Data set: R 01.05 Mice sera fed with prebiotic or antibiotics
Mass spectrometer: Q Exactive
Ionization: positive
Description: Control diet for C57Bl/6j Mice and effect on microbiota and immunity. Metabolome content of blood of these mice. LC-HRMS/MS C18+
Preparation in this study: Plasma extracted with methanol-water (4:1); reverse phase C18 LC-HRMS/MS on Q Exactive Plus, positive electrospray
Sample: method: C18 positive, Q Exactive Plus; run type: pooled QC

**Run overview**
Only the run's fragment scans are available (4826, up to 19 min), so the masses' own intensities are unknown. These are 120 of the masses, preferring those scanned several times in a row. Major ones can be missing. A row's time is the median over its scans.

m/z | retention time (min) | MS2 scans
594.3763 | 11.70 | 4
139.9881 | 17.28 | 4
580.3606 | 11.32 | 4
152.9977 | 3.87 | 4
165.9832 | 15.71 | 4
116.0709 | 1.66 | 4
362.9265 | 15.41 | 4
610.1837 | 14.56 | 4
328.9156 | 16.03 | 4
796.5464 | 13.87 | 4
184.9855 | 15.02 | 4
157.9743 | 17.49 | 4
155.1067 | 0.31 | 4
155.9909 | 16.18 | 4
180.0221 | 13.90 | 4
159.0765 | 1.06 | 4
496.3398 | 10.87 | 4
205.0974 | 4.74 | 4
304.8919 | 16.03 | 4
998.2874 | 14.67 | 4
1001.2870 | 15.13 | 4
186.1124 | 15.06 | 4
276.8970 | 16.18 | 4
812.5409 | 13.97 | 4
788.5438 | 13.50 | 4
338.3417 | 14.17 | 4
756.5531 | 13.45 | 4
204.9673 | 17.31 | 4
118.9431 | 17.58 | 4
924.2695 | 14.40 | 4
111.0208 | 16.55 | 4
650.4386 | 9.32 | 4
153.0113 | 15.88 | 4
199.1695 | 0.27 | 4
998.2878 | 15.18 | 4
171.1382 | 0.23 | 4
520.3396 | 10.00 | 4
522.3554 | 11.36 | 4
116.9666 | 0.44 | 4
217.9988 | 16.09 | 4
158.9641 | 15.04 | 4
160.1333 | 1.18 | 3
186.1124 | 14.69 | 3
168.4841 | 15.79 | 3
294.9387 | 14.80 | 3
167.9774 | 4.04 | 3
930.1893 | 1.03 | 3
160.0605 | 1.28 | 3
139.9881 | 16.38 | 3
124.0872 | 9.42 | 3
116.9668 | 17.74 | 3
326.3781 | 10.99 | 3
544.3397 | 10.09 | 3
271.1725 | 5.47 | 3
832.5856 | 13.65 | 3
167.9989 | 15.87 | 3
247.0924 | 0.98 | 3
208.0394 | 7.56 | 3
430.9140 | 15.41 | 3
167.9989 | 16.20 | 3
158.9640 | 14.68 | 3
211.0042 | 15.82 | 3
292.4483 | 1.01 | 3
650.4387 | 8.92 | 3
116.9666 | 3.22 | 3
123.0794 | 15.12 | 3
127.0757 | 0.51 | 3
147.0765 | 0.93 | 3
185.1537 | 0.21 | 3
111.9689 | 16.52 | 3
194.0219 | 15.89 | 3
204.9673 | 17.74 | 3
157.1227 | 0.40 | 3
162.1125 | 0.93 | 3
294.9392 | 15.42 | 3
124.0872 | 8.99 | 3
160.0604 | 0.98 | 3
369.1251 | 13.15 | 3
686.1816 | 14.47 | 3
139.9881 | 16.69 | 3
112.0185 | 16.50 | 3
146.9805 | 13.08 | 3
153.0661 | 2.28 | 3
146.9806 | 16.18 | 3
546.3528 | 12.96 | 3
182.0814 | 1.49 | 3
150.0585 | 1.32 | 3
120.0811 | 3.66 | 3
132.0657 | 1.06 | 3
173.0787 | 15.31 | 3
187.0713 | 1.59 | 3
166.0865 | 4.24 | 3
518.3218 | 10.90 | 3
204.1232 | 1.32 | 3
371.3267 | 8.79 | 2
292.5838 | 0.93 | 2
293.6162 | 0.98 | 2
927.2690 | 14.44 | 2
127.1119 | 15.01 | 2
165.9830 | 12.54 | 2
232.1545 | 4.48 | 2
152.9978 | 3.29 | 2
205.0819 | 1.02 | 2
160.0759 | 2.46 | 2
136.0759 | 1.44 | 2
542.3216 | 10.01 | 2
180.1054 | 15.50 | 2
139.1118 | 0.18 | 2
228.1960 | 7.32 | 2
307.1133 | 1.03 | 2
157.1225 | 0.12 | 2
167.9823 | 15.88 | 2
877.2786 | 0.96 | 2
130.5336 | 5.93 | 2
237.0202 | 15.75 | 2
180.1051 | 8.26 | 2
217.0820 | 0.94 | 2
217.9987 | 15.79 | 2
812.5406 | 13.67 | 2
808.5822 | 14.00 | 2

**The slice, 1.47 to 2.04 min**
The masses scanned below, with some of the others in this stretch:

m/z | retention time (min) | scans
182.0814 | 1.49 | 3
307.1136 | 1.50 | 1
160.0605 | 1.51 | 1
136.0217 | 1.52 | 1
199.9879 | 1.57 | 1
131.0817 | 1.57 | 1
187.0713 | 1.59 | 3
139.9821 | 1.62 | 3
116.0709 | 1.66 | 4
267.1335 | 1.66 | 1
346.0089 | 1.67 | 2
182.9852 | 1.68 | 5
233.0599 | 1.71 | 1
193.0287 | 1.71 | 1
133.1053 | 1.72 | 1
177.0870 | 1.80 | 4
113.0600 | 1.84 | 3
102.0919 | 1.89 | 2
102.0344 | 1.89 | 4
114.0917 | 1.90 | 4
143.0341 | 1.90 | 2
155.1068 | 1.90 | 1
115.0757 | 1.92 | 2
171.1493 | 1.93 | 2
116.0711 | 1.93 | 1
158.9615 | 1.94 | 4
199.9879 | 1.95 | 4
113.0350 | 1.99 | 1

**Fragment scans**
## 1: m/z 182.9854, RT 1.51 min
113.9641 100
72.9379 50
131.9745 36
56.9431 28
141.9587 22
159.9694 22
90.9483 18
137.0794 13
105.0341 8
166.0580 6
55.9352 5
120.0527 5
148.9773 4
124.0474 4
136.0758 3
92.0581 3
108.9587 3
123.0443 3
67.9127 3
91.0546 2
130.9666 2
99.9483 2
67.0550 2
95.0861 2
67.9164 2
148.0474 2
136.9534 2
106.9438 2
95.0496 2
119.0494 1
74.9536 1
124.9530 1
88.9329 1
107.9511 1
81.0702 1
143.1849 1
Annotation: Likely inorganic or metal-containing ion.

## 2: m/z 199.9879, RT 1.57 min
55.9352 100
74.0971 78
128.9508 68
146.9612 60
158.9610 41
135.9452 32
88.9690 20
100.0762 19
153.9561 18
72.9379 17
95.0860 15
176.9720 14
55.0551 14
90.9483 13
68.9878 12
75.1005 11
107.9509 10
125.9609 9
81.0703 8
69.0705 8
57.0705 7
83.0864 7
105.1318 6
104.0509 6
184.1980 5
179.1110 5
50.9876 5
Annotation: Likely inorganic or metal-containing ion.

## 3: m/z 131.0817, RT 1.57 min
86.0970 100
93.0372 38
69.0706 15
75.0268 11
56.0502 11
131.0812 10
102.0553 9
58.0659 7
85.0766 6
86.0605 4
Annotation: Composition C5H11N2O2+; not identified further. A better scan would help confirm this. Much of the strong signal is not assigned to this ion.

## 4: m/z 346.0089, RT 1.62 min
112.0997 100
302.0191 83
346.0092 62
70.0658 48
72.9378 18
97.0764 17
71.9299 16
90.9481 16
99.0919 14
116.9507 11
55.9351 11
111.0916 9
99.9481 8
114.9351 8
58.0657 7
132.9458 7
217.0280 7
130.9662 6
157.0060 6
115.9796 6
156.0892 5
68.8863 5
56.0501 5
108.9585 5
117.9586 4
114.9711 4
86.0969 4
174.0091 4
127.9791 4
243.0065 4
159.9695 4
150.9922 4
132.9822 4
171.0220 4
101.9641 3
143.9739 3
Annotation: Likely iron adduct ion: FeC10H14N2O8+.

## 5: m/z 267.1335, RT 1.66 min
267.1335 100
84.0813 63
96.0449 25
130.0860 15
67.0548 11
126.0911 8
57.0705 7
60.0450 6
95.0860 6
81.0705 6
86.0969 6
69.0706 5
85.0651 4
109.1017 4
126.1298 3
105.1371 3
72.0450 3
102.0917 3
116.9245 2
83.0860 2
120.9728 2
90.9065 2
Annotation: C13H19N2O4+; most likely C13H18N2O4 as [M+H]+. No structure assigned.
Candidates for C13H18N2O4 [M+H]+, with the chance of each:
12% CC(=O)NC(CCCCn1ccc(=O)cc1)C(=O)O (in silico)
3% CC(=O)NC(CCCC[n+]1cccc(O)c1)C(=O)[O-] (in silico)
85% none of these
Annotated peaks:
57.0705 C4H9+
60.0450 C2H6NO+
67.0548 C5H7+
69.0706 C5H9+ (C8H10N2O4 lost)
72.0450 C3H6NO+ (C10H13NO3 lost)
81.0705 C6H9+ (C7H10N2O4 lost)
84.0813 C5H10N+ (C8H9NO4 lost)
85.0651 C5H9O+ (C8H10N2O3 lost)
86.0969 C5H12N+ (C8H7NO4 lost)
95.0860 C7H11+ (C6H8N2O4 lost)
96.0449 C5H6NO+ (C8H13NO3 lost)
102.0917 C5H12NO+ (C8H7NO3 lost)
109.1017 C8H13+ (C5H6N2O4 lost)
126.0911 C7H12NO+ (C6H7NO3 lost)
130.0860 C6H12NO2+ (C7H7NO2 lost)
267.1335 precursor

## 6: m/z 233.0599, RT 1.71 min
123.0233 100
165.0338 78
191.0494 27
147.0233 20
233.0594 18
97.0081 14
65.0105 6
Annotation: Formula candidates: C16H9O2+ 0.84; C8H13N2O4S+ 0.10. Losses from the precursor: C2H2O to 191.0494.

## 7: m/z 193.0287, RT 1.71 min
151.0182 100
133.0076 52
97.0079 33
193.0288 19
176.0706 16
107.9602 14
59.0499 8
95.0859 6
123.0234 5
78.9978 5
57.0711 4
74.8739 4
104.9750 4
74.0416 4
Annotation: Losses from the precursor: C2H2O to 151.0182, C2H4O2 to 133.0076.

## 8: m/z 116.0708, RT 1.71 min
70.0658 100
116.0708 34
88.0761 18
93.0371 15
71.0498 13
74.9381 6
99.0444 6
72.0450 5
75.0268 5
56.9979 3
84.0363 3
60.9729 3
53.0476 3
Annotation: [M+H]+ of C5H9NO2; best candidate, uncertain: Proline, O=C(O)C1CCCN1.
Candidates for C5H9NO2 [M+H]+, with the chance of each:
63% Proline, O=C(O)C1CCCN1
37% none of these
Annotated peaks:
70.0658 C4H8N+ (CH2O2 lost)
71.0498 C4H7O+ (CH3NO lost)
72.0450 C3H6NO+ (C2H4O lost)
88.0761 C4H10NO+ (CO lost)
99.0444 C5H7O2+ (NH3 lost)
116.0708 precursor

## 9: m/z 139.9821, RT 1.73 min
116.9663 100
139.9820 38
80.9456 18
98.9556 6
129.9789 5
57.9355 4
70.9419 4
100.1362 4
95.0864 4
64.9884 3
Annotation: Likely inorganic or metal-containing ion.

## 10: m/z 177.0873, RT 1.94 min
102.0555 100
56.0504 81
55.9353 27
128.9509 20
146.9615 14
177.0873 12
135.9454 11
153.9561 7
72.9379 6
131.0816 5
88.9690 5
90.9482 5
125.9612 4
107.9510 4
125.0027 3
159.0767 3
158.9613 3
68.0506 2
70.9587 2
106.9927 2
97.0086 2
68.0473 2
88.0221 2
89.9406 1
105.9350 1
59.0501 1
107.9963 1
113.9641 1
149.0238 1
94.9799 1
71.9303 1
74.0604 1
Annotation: [M+H]+ of C6H12N2O4, probably Ethylenediaminediacetic acid, O=C(O)CNCCNCC(=O)O. Likely class: Carboxylic acids and derivatives.
Candidates for C6H12N2O4 [M+H]+, with the chance of each:
70% Ethylenediaminediacetic acid, O=C(O)CNCCNCC(=O)O
5% 2-amino-4-(2-aminoacetyl)oxybutanoic acid, NCC(=O)OCCC(N)C(=O)O
25% none of these
Annotated peaks:
56.0504 C3H6N+ (C3H7NO4 lost)
102.0555 C4H8NO2+ (C2H5NO2 lost)
131.0816 C5H11N2O2+ (CH2O2 lost)
177.0873 precursor

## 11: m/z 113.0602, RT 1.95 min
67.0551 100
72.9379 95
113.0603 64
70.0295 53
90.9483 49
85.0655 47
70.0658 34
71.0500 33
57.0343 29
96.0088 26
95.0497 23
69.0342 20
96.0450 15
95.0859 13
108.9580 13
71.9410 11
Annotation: Losses from the precursor: H2O to 95.0497, CO to 85.0655, C2H2O to 71.0500, CH2O2 to 67.0551.

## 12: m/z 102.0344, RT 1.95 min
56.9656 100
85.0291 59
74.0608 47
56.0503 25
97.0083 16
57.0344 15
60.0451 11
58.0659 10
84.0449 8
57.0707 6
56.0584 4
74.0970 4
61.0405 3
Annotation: Unknown.

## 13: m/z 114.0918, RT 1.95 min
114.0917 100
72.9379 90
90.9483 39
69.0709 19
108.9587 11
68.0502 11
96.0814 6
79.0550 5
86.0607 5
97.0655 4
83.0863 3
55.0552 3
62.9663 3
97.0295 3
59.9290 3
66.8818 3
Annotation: C6H12NO+; most likely C6H11NO as [M+H]+. No structure assigned.

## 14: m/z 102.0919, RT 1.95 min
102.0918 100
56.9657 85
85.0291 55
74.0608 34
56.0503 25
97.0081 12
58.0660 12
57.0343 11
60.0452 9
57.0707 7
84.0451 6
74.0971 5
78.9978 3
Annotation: Best ion formula, uncertain: C5H12NO+.

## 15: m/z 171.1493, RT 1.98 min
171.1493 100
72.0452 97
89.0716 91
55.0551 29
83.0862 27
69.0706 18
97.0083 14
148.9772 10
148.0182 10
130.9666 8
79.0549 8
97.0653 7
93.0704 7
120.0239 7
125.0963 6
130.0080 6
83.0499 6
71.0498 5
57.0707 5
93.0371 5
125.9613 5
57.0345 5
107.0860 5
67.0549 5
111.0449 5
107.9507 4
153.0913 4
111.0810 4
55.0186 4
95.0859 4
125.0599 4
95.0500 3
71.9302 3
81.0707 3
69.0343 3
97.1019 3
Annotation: C9H19N2O+; most likely C9H18N2O as [M+H]+. No structure assigned.
Candidates for C9H18N2O [M+H]+, with the chance of each:
37% 3-Cyclohexyl-1,1-dimethylurea, CN(C)C(=O)NC1CCCCC1
63% none of these
Annotated peaks:
55.0551 C4H7+ (C5H12N2O lost)
57.0345 C3H5O+ (C6H14N2 lost)
57.0707 C4H9+ (C5H10N2O lost)
67.0549 C5H7+ (C4H12N2O lost)
69.0706 C5H9+ (C4H10N2O lost)
71.0498 C4H7O+ (C5H12N2 lost)
72.0452 C3H6NO+ (C6H13N lost)
79.0549 C6H7+
83.0499 C5H7O+ (C4H12N2 lost)
83.0862 C6H11+ (C3H8N2O lost)
89.0716 C3H9N2O+ (C6H10 lost)
93.0704 C7H9+
97.0653 C6H9O+ (C3H10N2 lost)
107.0860 C8H11+
125.0963 C8H13O+ (CH6N2 lost)
171.1493 precursor

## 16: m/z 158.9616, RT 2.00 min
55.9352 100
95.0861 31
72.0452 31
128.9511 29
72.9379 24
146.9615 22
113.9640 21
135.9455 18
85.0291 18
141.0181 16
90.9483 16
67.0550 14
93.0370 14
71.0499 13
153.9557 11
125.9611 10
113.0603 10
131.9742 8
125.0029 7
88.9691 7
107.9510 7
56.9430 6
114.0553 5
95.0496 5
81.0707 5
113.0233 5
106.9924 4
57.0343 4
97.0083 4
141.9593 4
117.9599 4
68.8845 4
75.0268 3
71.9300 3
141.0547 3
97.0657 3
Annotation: Likely salt cluster ion.

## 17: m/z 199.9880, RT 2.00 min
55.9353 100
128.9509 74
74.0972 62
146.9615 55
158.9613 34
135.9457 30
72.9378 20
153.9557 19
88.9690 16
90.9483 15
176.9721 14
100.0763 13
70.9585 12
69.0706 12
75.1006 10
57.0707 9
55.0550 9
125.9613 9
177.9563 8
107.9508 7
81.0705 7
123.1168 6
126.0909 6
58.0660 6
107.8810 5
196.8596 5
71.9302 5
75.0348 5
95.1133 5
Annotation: Likely inorganic or metal-containing ion.

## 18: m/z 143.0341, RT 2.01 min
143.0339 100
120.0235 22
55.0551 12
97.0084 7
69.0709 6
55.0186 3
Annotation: Not annotated.

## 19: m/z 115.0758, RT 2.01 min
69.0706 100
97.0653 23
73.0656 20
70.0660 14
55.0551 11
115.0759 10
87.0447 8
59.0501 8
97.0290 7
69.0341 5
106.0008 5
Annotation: Losses from the precursor: H2O to 97.0653, C2H2O to 73.0656, CH2O2 to 69.0706, C2H4O2 to 55.0551.

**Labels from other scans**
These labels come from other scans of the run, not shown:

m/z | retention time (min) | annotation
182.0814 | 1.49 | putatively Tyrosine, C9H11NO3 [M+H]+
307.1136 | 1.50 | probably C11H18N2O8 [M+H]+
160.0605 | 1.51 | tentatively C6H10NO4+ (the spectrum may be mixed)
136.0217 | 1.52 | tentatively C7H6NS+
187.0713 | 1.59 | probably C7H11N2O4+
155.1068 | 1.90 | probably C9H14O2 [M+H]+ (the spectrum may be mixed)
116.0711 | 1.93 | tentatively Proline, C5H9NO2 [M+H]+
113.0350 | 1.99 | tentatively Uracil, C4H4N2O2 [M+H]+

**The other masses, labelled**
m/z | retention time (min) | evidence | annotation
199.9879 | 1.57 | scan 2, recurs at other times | probably an inorganic or metal-containing ion (perhaps background, or a peak's tail)
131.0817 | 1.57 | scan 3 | probably C5H11N2O2+ (the spectrum may be mixed)
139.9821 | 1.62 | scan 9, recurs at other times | probably an inorganic or metal-containing ion (perhaps background, or a peak's tail)
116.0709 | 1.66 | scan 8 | tentatively Proline, C5H9NO2 [M+H]+
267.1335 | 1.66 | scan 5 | probably C13H18N2O4 [M+H]+
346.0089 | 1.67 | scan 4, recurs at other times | probably an iron adduct ion (perhaps background, or a peak's tail)
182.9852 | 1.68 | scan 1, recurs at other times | probably an inorganic or metal-containing ion (perhaps background, or a peak's tail)
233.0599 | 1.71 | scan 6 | no label
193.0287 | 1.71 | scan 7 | no label
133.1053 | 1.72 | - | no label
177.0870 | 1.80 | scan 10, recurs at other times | likely Ethylenediaminediacetic acid, C6H12N2O4 [M+H]+ (perhaps background, or a peak's tail)
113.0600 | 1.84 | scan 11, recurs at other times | no label (perhaps background, or a peak's tail)
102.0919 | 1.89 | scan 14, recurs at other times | tentatively C5H12NO+ (perhaps background, or a peak's tail)
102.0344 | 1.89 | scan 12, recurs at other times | no label (perhaps background, or a peak's tail)
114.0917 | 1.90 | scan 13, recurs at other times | probably C6H11NO [M+H]+ (perhaps background, or a peak's tail)
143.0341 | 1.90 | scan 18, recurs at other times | no label (perhaps background, or a peak's tail)
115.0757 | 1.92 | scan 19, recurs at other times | no label (perhaps background, or a peak's tail)
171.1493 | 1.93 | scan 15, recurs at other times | probably C9H18N2O [M+H]+ (perhaps background, or a peak's tail)
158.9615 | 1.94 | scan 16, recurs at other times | probably a salt cluster ion (perhaps background, or a peak's tail)
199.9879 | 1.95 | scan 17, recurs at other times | probably an inorganic or metal-containing ion (perhaps background, or a peak's tail)